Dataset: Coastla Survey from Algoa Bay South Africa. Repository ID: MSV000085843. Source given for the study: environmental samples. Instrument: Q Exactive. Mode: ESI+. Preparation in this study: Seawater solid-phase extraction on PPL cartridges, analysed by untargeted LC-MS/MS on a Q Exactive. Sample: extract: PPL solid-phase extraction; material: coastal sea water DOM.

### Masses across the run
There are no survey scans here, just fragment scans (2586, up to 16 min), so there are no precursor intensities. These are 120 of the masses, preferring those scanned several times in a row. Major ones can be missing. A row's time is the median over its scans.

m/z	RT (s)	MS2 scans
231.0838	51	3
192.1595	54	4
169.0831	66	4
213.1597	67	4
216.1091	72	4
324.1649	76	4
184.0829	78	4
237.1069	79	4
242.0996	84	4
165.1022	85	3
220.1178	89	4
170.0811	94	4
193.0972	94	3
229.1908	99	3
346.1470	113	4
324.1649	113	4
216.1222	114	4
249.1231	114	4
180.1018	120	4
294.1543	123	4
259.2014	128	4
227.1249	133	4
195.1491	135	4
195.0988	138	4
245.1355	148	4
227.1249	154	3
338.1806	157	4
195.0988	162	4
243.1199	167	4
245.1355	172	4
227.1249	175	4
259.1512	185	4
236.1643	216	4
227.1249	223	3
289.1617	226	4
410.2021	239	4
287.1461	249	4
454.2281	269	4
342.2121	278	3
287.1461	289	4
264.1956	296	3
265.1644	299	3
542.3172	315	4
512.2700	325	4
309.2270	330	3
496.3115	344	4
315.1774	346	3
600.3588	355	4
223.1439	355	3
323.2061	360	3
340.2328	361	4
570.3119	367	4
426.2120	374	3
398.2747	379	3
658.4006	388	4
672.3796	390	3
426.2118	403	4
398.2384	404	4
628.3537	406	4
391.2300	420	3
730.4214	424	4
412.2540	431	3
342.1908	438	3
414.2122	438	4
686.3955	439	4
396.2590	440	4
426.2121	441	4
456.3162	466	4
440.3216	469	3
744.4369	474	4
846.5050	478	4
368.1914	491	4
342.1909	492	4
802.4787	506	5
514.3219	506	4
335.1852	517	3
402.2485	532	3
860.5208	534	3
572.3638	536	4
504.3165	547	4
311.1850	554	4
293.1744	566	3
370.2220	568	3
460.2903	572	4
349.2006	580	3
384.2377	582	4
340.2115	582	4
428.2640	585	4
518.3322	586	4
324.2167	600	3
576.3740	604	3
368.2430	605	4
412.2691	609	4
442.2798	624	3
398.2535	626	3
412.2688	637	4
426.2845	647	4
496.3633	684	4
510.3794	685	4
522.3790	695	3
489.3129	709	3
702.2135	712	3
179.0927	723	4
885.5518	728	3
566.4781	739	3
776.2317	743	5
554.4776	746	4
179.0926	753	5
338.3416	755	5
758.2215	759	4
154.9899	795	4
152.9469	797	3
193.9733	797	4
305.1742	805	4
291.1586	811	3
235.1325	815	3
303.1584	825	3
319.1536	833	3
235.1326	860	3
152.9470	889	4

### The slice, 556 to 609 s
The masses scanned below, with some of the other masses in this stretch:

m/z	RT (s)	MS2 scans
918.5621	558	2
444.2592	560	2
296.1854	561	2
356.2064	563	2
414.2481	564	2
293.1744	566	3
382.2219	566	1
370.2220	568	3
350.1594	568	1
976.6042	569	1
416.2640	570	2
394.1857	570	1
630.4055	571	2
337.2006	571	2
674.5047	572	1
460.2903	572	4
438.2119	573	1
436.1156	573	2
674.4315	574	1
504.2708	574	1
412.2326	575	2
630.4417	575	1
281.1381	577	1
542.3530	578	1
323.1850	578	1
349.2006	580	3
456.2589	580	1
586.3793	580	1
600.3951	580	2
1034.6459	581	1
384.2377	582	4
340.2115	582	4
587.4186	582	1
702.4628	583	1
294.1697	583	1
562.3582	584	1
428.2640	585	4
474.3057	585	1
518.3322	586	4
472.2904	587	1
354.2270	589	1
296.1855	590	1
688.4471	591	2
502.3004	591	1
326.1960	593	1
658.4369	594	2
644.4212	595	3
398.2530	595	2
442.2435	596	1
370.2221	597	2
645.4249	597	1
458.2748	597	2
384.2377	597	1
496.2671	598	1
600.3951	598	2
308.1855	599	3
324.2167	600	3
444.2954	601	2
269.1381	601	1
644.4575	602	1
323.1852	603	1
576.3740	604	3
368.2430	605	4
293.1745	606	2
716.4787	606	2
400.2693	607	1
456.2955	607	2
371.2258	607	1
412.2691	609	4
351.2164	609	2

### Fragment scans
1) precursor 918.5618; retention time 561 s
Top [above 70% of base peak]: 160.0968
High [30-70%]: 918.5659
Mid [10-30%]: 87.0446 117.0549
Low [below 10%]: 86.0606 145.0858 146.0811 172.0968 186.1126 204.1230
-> Low-mass fragments fit 160.0968 C7H14NO3+, 146.0811 C6H12NO3+, 145.0858 C7H13O3+, 117.0549 C5H9O3+, 87.0446 C4H7O2+.

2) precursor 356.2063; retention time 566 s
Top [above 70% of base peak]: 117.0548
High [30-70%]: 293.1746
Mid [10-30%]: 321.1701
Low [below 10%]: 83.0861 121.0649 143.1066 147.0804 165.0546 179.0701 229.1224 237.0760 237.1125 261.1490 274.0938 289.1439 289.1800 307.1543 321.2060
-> Ion formula C18H30NO6+; adduct and structure open.
Peak assignments:
- 321.1701 = C18H25O5+ loss of H2O + NH3
- 307.1543 = C17H23O5+
- 293.1746 = C17H25O4+ loss of CH5NO2
- 261.1490 = C16H21O3+
- 237.1125 = C13H17O4+
- 179.0701 = C10H11O3+
- 165.0546 = C9H9O3+
- 147.0804 = C10H11O+
- 143.1066 = C8H15O2+
- 121.0649 = C8H9O+
- 117.0548 = C5H9O3+
- 83.0861 = C6H11+

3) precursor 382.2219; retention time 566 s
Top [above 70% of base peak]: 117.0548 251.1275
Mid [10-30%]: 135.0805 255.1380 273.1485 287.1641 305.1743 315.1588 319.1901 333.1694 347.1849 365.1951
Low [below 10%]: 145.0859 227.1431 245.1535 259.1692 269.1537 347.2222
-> Ion C20H32NO6+, likely [M+NH4]+ of C20H28O6; structure open.
Peak assignments:
- 347.1849 = C20H27O5+ loss of H2O + NH3
- 333.1694 = C19H25O5+
- 319.1901 = C19H27O4+ loss of CH5NO2
- 315.1588 = C19H23O4+
- 305.1743 = C18H25O4+ loss of C2H7NO2
- 287.1641 = C18H23O3+
- 273.1485 = C17H21O3+
- 269.1537 = C18H21O2+
- 259.1692 = C17H23O2+
- 255.1380 = C17H19O2+
- 251.1275 = C14H19O4+
- 245.1535 = C16H21O2+
- 145.0859 = C7H13O3+
- 135.0805 = C9H11O+
- 117.0548 = C5H9O3+

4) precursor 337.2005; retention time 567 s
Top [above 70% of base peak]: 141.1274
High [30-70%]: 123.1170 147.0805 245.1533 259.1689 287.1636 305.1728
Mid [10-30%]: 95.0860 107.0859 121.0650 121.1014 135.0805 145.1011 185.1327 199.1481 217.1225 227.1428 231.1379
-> Ion formula C19H29O5+; adduct and structure open.
Peak assignments:
- 287.1636 = C18H23O3+
- 259.1689 = C17H23O2+ loss of C2H6O3
- 245.1533 = C16H21O2+ loss of C3H8O3
- 231.1379 = C15H19O2+
- 227.1428 = C16H19O+
- 217.1225 = C14H17O2+
- 199.1481 = C15H19+
- 185.1327 = C14H17+
- 147.0805 = C10H11O+
- 145.1011 = C11H13+
- 141.1274 = C9H17O+
- 135.0805 = C9H11O+
- 123.1170 = C9H15+
- 121.1014 = C9H13+
- 121.0650 = C8H9O+
- 107.0859 = C8H11+
- 95.0860 = C7H11+

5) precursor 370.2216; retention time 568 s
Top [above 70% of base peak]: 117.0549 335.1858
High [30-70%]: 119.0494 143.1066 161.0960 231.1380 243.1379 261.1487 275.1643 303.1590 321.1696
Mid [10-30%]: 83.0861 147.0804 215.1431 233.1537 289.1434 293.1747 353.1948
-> Ion C19H32NO6+, likely [M+NH4]+ of C19H28O6; structure open.
Peak assignments:
- 335.1858 = C19H27O5+ loss of H2O + NH3
- 321.1696 = C18H25O5+
- 303.1590 = C18H23O4+
- 293.1747 = C17H25O4+ loss of C2H7NO2
- 289.1434 = C17H21O4+
- 275.1643 = C17H23O3+
- 261.1487 = C16H21O3+
- 243.1379 = C16H19O2+
- 233.1537 = C15H21O2+
- 161.0960 = C11H13O+
- 147.0804 = C10H11O+
- 143.1066 = C8H15O2+
- 119.0494 = C8H7O+
- 117.0549 = C5H9O3+
- 83.0861 = C6H11+

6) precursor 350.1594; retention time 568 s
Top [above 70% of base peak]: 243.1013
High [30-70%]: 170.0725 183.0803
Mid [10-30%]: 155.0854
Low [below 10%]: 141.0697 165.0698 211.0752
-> Ion formula C18H24NO6+; adduct and structure open.
Peak assignments:
- 243.1013 = C15H15O3+
- 183.0803 = C13H11O+
- 170.0725 = C12H10O+•
- 165.0698 = C13H9+
- 155.0854 = C12H11+

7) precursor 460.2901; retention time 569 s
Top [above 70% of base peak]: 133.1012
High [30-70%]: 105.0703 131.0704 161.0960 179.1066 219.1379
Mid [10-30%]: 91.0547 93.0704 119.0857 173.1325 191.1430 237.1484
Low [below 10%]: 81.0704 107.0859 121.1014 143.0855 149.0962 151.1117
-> Ion C23H42NO8+, likely [M+NH4]+ of C23H38O8; structure open.
Peak assignments:
- 237.1484 = C14H21O3+
- 219.1379 = C14H19O2+
- 191.1430 = C13H19O+
- 179.1066 = C11H15O2+
- 173.1325 = C13H17+
- 161.0960 = C11H13O+
- 151.1117 = C10H15O+
- 149.0962 = C10H13O+
- 143.0855 = C11H11+
- 133.1012 = C10H13+
- 131.0704 = C6H11O3+
- 121.1014 = C9H13+
- 119.0857 = C9H11+
- 107.0859 = C8H11+
- 105.0703 = C8H9+
- 93.0704 = C7H9+
- 91.0547 = C7H7+
- 81.0704 = C6H9+

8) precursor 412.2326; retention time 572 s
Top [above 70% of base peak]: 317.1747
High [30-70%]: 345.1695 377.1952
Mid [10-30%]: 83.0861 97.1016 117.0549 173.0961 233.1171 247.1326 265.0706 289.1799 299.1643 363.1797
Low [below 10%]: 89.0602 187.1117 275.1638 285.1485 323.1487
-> Ion C21H34NO7+, likely [M+NH4]+ of C21H30O7; structure open.
Peak assignments:
- 363.1797 = C20H27O6+
- 345.1695 = C20H25O5+
- 323.1487 = C17H23O6+ loss of C4H11NO
- 317.1747 = C19H25O4+
- 299.1643 = C19H23O3+
- 289.1799 = C18H25O3+
- 285.1485 = C18H21O3+
- 275.1638 = C17H23O3+
- 247.1326 = C15H19O3+
- 233.1171 = C14H17O3+
- 187.1117 = C13H15O+
- 173.0961 = C12H13O+
- 117.0549 = C5H9O3+
- 97.1016 = C7H13+
- 89.0602 = C4H9O2+
- 83.0861 = C6H11+

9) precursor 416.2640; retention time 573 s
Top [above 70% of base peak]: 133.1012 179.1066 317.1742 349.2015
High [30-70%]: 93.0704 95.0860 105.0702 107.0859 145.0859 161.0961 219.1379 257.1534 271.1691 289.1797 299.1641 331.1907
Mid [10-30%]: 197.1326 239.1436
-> Ion C21H38NO7+, likely [M+NH4]+ of C21H34O7; structure open. This scan alone may not settle the call.
Peak assignments:
- 349.2015 = C20H29O5+
- 331.1907 = C20H27O4+
- 317.1742 = C19H25O4+
- 299.1641 = C19H23O3+
- 289.1797 = C18H25O3+
- 271.1691 = C18H23O2+
- 219.1379 = C14H19O2+
- 197.1326 = C15H17+
- 179.1066 = C11H15O2+
- 161.0961 = C11H13O+
- 145.0859 = C7H13O3+
- 133.1012 = C10H13+
- 107.0859 = C8H11+
- 105.0702 = C8H9+
- 95.0860 = C7H11+
- 93.0704 = C7H9+

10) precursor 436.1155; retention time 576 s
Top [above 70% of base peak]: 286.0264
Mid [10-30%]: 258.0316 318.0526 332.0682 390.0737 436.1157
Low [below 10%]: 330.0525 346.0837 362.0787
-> Ion C21H23ClNO7+, likely [M+H]+ of C21H22ClNO7; structure open. Likely class: Benzene and substituted derivatives.
Peak assignments:
- 436.1157 = C21H23ClNO7+ (precursor)
- 390.0737 = C19H17ClNO6+ loss of C2H6O
- 362.0787 = C18H17ClNO5+ loss of C3H6O2
- 346.0837 = C18H17ClNO4+ loss of C3H6O3
- 332.0682 = C17H15ClNO4+
- 330.0525 = C17H13ClNO4+
- 318.0526 = C16H13ClNO4+
- 286.0264 = C15H9ClNO3+
- 258.0316 = C14H9ClNO2+
Ranked candidates for C21H22ClNO7 [M+H]+:
- CCOC(=O)c1c(COCC(=O)OC)nc(C)c(C(=O)OC)c1-c1ccccc1Cl (in silico) (0.19)
- CCOC(=O)c1c(C)nc(COCC(=O)O)c(C(=O)OCC)c1-c1ccccc1Cl (in silico) (0.03)
- none of these (0.78)

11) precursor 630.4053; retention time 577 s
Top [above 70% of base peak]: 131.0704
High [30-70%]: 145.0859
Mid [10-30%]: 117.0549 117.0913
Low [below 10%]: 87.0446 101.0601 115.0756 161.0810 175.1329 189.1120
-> Ion C29H60NO13+, likely [M+NH4]+ of C29H56O13; structure open.
Peak assignments:
- 175.1329 = C9H19O3+
- 161.0810 = C7H13O4+
- 145.0859 = C7H13O3+
- 131.0704 = C6H11O3+
- 117.0913 = C6H13O2+
- 117.0549 = C5H9O3+
- 87.0446 = C4H7O2+

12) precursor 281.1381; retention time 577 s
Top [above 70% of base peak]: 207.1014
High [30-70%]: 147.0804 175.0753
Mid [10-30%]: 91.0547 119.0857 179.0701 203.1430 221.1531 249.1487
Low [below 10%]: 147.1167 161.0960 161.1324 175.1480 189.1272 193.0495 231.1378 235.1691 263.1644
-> Ion C15H21O5+, likely [M+H]+ of C15H20O5; structure open.
Peak assignments:
- 207.1014 = C12H15O3+ loss of C3H6O2
- 203.1430 = C14H19O+ loss of CH2O4
- 193.0495 = C10H9O4+ loss of C5H12O
- 189.1272 = C13H17O+ loss of C2H4O4
- 179.0701 = C10H11O3+
- 175.1480 = C13H19+
- 175.0753 = C11H11O2+
- 161.1324 = C12H17+
- 161.0960 = C11H13O+
- 147.1167 = C11H15+
- 147.0804 = C10H11O+
- 119.0857 = C9H11+
- 91.0547 = C7H7+

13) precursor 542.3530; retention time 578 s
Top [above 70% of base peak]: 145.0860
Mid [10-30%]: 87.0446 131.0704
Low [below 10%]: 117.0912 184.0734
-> Ion C25H52NO11+, likely [M+NH4]+ of C25H48O11; structure open.
Peak assignments:
- 145.0860 = C7H13O3+
- 131.0704 = C6H11O3+
- 117.0912 = C6H13O2+
- 87.0446 = C4H7O2+

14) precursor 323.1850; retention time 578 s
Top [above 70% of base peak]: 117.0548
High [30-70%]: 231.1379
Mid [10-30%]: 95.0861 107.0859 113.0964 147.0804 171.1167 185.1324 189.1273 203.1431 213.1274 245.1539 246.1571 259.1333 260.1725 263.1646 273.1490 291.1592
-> Ion formula C18H27O5+; adduct and structure open.
Peak assignments:
- 291.1592 = C17H23O4+ loss of CH4O
- 273.1490 = C17H21O3+
- 263.1646 = C16H23O3+ loss of C2H4O2
- 259.1333 = C16H19O3+
- 245.1539 = C16H21O2+ loss of C2H6O3
- 231.1379 = C15H19O2+ loss of C3H8O3
- 213.1274 = C15H17O+
- 203.1431 = C14H19O+
- 189.1273 = C13H17O+
- 185.1324 = C14H17+
- 171.1167 = C13H15+
- 147.0804 = C10H11O+
- 117.0548 = C5H9O3+
- 113.0964 = C7H13O+
- 107.0859 = C8H11+
- 95.0861 = C7H11+

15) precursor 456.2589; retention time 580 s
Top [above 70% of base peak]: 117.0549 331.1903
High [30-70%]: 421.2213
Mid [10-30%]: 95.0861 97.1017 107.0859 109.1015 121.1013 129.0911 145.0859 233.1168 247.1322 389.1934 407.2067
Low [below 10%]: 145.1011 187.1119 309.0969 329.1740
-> Best ion formula, uncertain: C23H38NO8+.
Peak assignments:
- 407.2067 = C22H31O7+
- 331.1903 = C20H27O4+
- 247.1322 = C15H19O3+
- 233.1168 = C14H17O3+
- 187.1119 = C13H15O+
- 145.1011 = C11H13+
- 145.0859 = C7H13O3+
- 129.0911 = C7H13O2+
- 121.1013 = C9H13+
- 117.0549 = C5H9O3+
- 109.1015 = C8H13+
- 107.0859 = C8H11+
- 97.1017 = C7H13+
- 95.0861 = C7H11+

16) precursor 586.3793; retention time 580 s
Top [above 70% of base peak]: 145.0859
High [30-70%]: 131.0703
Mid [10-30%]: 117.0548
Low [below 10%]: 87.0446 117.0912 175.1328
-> Ion C27H56NO12+, likely [M+NH4]+ of C27H52O12; structure open.
Peak assignments:
- 145.0859 = C7H13O3+
- 131.0703 = C6H11O3+
- 117.0912 = C6H13O2+
- 117.0548 = C5H9O3+
- 87.0446 = C4H7O2+

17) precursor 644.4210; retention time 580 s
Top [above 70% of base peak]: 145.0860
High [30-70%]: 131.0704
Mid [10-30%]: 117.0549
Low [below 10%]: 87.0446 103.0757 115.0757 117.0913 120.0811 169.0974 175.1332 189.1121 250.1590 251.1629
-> Ion C30H62NO13+, likely [M+NH4]+ of C30H58O13; structure open. This scan alone may not settle the call.
Peak assignments:
- 250.1590 = C18H20N+
- 175.1332 = C9H19O3+
- 145.0860 = C7H13O3+
- 131.0704 = C6H11O3+
- 117.0913 = C6H13O2+
- 117.0549 = C5H9O3+
- 115.0757 = C6H11O2+
- 103.0757 = C5H11O2+
- 87.0446 = C4H7O2+

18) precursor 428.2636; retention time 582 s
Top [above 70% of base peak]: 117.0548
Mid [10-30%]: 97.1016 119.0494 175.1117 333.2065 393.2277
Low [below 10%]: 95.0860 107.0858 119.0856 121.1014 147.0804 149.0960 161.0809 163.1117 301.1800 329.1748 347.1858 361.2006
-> Ion C22H38NO7+, likely [M+NH4]+ of C22H34O7; structure open.
Peak assignments:
- 393.2277 = C22H33O6+ loss of H2O + NH3
- 361.2006 = C21H29O5+
- 347.1858 = C20H27O5+
- 333.2065 = C20H29O4+
- 329.1748 = C20H25O4+
- 301.1800 = C19H25O3+
- 175.1117 = C12H15O+
- 163.1117 = C11H15O+
- 161.0809 = C7H13O4+
- 149.0960 = C10H13O+
- 147.0804 = C10H11O+
- 121.1014 = C9H13+
- 119.0856 = C9H11+
- 119.0494 = C8H7O+
- 117.0548 = C5H9O3+
- 107.0858 = C8H11+
- 97.1016 = C7H13+
- 95.0860 = C7H11+

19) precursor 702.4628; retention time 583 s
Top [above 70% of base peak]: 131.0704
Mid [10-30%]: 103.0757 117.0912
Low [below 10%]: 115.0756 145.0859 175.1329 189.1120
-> Ion C33H68NO14+, likely [M+NH4]+ of C33H64O14; structure open. Likely class: Carboxylic acids and derivatives.
Peak assignments:
- 189.1120 = C9H17O4+
- 175.1329 = C9H19O3+
- 145.0859 = C7H13O3+
- 131.0704 = C6H11O3+
- 117.0912 = C6H13O2+
- 115.0756 = C6H11O2+
- 103.0757 = C5H11O2+

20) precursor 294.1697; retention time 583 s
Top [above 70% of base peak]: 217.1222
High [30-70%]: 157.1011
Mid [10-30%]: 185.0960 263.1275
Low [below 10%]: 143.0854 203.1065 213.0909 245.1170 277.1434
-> Ion formula C16H24NO4+; adduct and structure open.
Peak assignments:
- 277.1434 = C16H21O4+ loss of NH3
- 263.1275 = C15H19O4+ loss of CH5N
- 245.1170 = C15H17O3+
- 217.1222 = C14H17O2+ loss of C2H7NO2
- 203.1065 = C13H15O2+ loss of C3H9NO2
- 185.0960 = C13H13O+
- 157.1011 = C12H13+
- 143.0854 = C11H11+

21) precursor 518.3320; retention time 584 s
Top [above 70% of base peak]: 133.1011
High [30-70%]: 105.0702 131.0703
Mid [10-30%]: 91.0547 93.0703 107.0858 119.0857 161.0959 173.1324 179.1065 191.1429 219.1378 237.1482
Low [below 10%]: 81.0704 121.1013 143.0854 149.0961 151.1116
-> Ion C26H48NO9+, likely [M+NH4]+ of C26H44O9; structure open.
Peak assignments:
- 237.1482 = C14H21O3+
- 219.1378 = C14H19O2+
- 191.1429 = C13H19O+
- 179.1065 = C11H15O2+
- 173.1324 = C13H17+
- 161.0959 = C11H13O+
- 151.1116 = C10H15O+
- 149.0961 = C10H13O+
- 143.0854 = C11H11+
- 133.1011 = C10H13+
- 131.0703 = C6H11O3+
- 121.1013 = C9H13+
- 119.0857 = C9H11+
- 107.0858 = C8H11+
- 105.0702 = C8H9+
- 93.0703 = C7H9+
- 91.0547 = C7H7+
- 81.0704 = C6H9+

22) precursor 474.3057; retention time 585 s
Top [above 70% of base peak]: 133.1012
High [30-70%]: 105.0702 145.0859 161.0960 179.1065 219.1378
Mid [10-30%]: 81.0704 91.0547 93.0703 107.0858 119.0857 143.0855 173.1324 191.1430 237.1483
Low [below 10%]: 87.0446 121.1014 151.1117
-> Best ion formula, uncertain: C24H44NO8+.
Peak assignments:
- 237.1483 = C14H21O3+
- 219.1378 = C14H19O2+
- 191.1430 = C13H19O+
- 179.1065 = C11H15O2+
- 173.1324 = C13H17+
- 161.0960 = C11H13O+
- 151.1117 = C10H15O+
- 145.0859 = C7H13O3+
- 143.0855 = C11H11+
- 133.1012 = C10H13+
- 121.1014 = C9H13+
- 119.0857 = C9H11+
- 107.0858 = C8H11+
- 105.0702 = C8H9+
- 93.0703 = C7H9+
- 91.0547 = C7H7+
- 87.0446 = C4H7O2+
- 81.0704 = C6H9+

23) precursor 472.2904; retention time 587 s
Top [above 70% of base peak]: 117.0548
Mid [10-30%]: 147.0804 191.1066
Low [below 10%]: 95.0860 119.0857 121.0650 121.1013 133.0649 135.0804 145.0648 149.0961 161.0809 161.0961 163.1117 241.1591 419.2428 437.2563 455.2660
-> Ion C24H42NO8+, likely [M+NH4]+ of C24H38O8; structure open.
Peak assignments:
- 419.2428 = C24H35O6+ loss of 2 H2O + NH3
- 241.1591 = C17H21O+
- 191.1066 = C12H15O2+
- 163.1117 = C11H15O+
- 161.0961 = C11H13O+
- 161.0809 = C7H13O4+
- 149.0961 = C10H13O+
- 147.0804 = C10H11O+
- 145.0648 = C10H9O+
- 135.0804 = C9H11O+
- 119.0857 = C9H11+
- 117.0548 = C5H9O3+

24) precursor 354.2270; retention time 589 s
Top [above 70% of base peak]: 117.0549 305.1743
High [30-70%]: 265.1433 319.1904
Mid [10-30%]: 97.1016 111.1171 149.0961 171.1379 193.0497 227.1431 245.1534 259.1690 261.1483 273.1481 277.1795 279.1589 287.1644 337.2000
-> Ion formula C19H32NO5+; adduct and structure open.
Peak assignments:
- 319.1904 = C19H27O4+ loss of H2O + NH3
- 305.1743 = C18H25O4+
- 287.1644 = C18H23O3+
- 279.1589 = C16H23O4+ loss of C3H9NO
- 277.1795 = C17H25O3+ loss of C2H7NO2
- 273.1481 = C17H21O3+
- 265.1433 = C15H21O4+ loss of C4H11NO
- 261.1483 = C16H21O3+
- 259.1690 = C17H23O2+
- 245.1534 = C16H21O2+
- 227.1431 = C16H19O+
- 193.0497 = C10H9O4+
- 171.1379 = C10H19O2+
- 149.0961 = C10H13O+
- 117.0549 = C5H9O3+
- 111.1171 = C8H15+
- 97.1016 = C7H13+

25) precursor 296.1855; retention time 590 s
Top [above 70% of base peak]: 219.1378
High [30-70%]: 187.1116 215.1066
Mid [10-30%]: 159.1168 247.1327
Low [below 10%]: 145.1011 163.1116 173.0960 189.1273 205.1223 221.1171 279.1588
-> Ion formula C16H26NO4+; adduct and structure open.
Peak assignments:
- 279.1588 = C16H23O4+ loss of NH3
- 247.1327 = C15H19O3+
- 221.1171 = C13H17O3+ loss of C3H9NO
- 219.1378 = C14H19O2+ loss of C2H7NO2
- 215.1066 = C14H15O2+
- 205.1223 = C13H17O2+ loss of C3H9NO2
- 187.1116 = C13H15O+
- 163.1116 = C11H15O+
- 159.1168 = C12H15+
- 145.1011 = C11H13+

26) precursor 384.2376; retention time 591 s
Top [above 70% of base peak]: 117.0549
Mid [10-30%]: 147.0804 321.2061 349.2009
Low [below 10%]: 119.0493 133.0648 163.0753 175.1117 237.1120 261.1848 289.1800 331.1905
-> Ion C20H34NO6+, likely [M+NH4]+ of C20H30O6; structure open.
Peak assignments:
- 349.2009 = C20H29O5+ loss of H2O + NH3
- 331.1905 = C20H27O4+ loss of 2 H2O + NH3
- 321.2061 = C19H29O4+ loss of CH5NO2
- 289.1800 = C18H25O3+
- 261.1848 = C17H25O2+
- 237.1120 = C13H17O4+
- 147.0804 = C10H11O+
- 133.0648 = C9H9O+
- 117.0549 = C5H9O3+

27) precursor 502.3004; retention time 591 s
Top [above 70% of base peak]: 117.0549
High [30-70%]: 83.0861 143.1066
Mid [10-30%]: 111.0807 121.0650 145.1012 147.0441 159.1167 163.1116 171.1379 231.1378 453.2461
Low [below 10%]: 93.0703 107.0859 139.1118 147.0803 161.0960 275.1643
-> Ion C25H44NO9+, likely [M+NH4]+ of C25H40O9; structure open.
Peak assignments:
- 275.1643 = C17H23O3+
- 231.1378 = C15H19O2+
- 171.1379 = C10H19O2+
- 163.1116 = C11H15O+
- 161.0960 = C11H13O+
- 159.1167 = C12H15+
- 147.0803 = C10H11O+
- 147.0441 = C9H7O2+
- 145.1012 = C11H13+
- 143.1066 = C8H15O2+
- 139.1118 = C9H15O+
- 121.0650 = C8H9O+
- 117.0549 = C5H9O3+
- 111.0807 = C7H11O+
- 107.0859 = C8H11+
- 93.0703 = C7H9+
- 83.0861 = C6H11+

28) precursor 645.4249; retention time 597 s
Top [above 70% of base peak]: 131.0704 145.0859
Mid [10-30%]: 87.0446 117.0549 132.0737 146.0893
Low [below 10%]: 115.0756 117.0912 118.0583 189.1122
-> Ion C30H62NO13+, likely [M+NH4]+ of C30H58O13; structure open. The selected precursor is its M+1 isotope peak.

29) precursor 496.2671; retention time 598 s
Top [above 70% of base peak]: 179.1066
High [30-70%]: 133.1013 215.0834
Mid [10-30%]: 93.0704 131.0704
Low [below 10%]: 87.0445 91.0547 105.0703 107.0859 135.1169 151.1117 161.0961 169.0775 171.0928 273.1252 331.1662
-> Formula candidates: C22H43NO9P+ 0.76. The first would be C22H42NO9P as [M+H]+. If C22H43NO9P+: assigned product ions: 273.1252 C13H22O4P+, 215.0834 C10H16O3P+, 179.1066 C11H15O2+, 151.1117 C10H15O+, 135.1169 C10H15+, 133.1013 C10H13+, 131.0704 C6H11O3+, 107.0859 C8H11+, 105.0703 C8H9+, 93.0704 C7H9+, 91.0547 C7H7+.

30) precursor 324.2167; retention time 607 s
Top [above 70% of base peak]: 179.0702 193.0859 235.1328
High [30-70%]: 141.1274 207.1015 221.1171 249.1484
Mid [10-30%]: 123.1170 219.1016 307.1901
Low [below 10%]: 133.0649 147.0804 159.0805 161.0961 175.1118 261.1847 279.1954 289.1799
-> Ion formula C18H30NO4+; adduct and structure open. Likely class: Benzene and substituted derivatives.
Peak assignments:
- 307.1901 = C18H27O4+ loss of NH3
- 289.1799 = C18H25O3+ loss of H2O + NH3
- 279.1954 = C17H27O3+ loss of CH3NO
- 261.1847 = C17H25O2+ loss of CH5NO2
- 249.1484 = C15H21O3+ loss of C3H9NO
- 235.1328 = C14H19O3+ loss of C4H11NO
- 221.1171 = C13H17O3+
- 207.1015 = C12H15O3+
- 193.0859 = C11H13O3+
- 179.0702 = C10H11O3+
- 175.1118 = C12H15O+
- 161.0961 = C11H13O+
- 159.0805 = C11H11O+
- 147.0804 = C10H11O+
- 141.1274 = C9H17O+
- 133.0649 = C9H9O+
- 123.1170 = C9H15+

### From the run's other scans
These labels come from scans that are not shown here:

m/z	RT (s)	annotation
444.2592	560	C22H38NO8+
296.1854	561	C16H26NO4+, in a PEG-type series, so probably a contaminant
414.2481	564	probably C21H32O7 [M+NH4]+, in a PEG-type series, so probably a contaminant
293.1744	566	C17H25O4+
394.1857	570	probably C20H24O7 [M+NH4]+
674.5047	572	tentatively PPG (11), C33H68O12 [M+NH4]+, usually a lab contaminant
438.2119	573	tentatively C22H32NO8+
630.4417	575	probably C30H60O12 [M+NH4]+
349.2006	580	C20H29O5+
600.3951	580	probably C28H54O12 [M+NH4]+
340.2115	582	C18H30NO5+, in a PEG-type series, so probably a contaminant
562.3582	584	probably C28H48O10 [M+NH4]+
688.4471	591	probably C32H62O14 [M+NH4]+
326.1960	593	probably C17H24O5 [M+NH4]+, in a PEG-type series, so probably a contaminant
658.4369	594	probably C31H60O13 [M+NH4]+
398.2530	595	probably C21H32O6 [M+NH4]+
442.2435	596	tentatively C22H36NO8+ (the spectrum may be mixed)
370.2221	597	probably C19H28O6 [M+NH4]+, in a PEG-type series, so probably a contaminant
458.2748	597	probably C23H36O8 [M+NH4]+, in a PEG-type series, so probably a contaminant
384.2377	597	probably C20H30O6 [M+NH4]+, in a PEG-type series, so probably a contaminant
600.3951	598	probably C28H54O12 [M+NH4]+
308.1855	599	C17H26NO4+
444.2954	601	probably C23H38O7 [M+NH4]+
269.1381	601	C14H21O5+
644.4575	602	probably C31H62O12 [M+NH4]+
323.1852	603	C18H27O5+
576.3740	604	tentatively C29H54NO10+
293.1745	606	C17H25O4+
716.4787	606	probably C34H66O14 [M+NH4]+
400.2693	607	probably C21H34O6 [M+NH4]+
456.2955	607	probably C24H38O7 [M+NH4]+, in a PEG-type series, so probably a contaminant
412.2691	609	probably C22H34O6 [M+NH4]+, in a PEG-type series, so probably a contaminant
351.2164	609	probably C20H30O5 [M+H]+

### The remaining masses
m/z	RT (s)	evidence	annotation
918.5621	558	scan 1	unknown
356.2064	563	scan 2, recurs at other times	C18H30NO6+ (perhaps background, or a peak's tail)
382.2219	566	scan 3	probably C20H28O6 [M+NH4]+
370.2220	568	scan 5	probably C19H28O6 [M+NH4]+, in a PEG-type series, so probably a contaminant
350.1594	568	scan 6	C18H24NO6+
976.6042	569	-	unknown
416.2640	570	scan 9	probably C21H34O7 [M+NH4]+
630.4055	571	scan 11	probably C29H56O13 [M+NH4]+
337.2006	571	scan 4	C19H29O5+
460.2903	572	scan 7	probably C23H38O8 [M+NH4]+
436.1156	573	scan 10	probably C21H22ClNO7 [M+H]+
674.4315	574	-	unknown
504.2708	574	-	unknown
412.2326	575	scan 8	probably C21H30O7 [M+NH4]+
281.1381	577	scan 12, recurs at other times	probably C15H20O5 [M+H]+ (perhaps background, or a peak's tail)
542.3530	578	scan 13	probably C25H48O11 [M+NH4]+
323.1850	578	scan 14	C18H27O5+
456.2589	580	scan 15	tentatively C23H38NO8+
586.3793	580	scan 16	probably C27H52O12 [M+NH4]+
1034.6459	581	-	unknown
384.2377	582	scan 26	probably C20H30O6 [M+NH4]+, in a PEG-type series, so probably a contaminant
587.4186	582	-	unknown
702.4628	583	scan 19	probably C33H64O14 [M+NH4]+
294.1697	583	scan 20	C16H24NO4+
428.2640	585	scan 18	probably C22H34O7 [M+NH4]+, in a PEG-type series, so probably a contaminant
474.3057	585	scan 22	tentatively C24H44NO8+
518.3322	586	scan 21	probably C26H44O9 [M+NH4]+
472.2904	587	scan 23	probably C24H38O8 [M+NH4]+, in a PEG-type series, so probably a contaminant
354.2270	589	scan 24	C19H32NO5+
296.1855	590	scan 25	C16H26NO4+, in a PEG-type series, so probably a contaminant
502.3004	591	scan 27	probably C25H40O9 [M+NH4]+, in a PEG-type series, so probably a contaminant
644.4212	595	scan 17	probably C30H58O13 [M+NH4]+
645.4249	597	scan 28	perhaps an isotope peak of C30H62NO13+
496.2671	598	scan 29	unknown
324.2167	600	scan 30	C18H30NO4+, in a PEG-type series, so probably a contaminant
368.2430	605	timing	probably [M+NH4]+ of the molecule that gives 351.2164 (C20H30O5)
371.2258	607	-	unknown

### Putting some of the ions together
- At 609 s, 2 masses probably come from one molecule, C20H30O5: 351.2164 [M+H]+ and 368.2430 [M+NH4]+.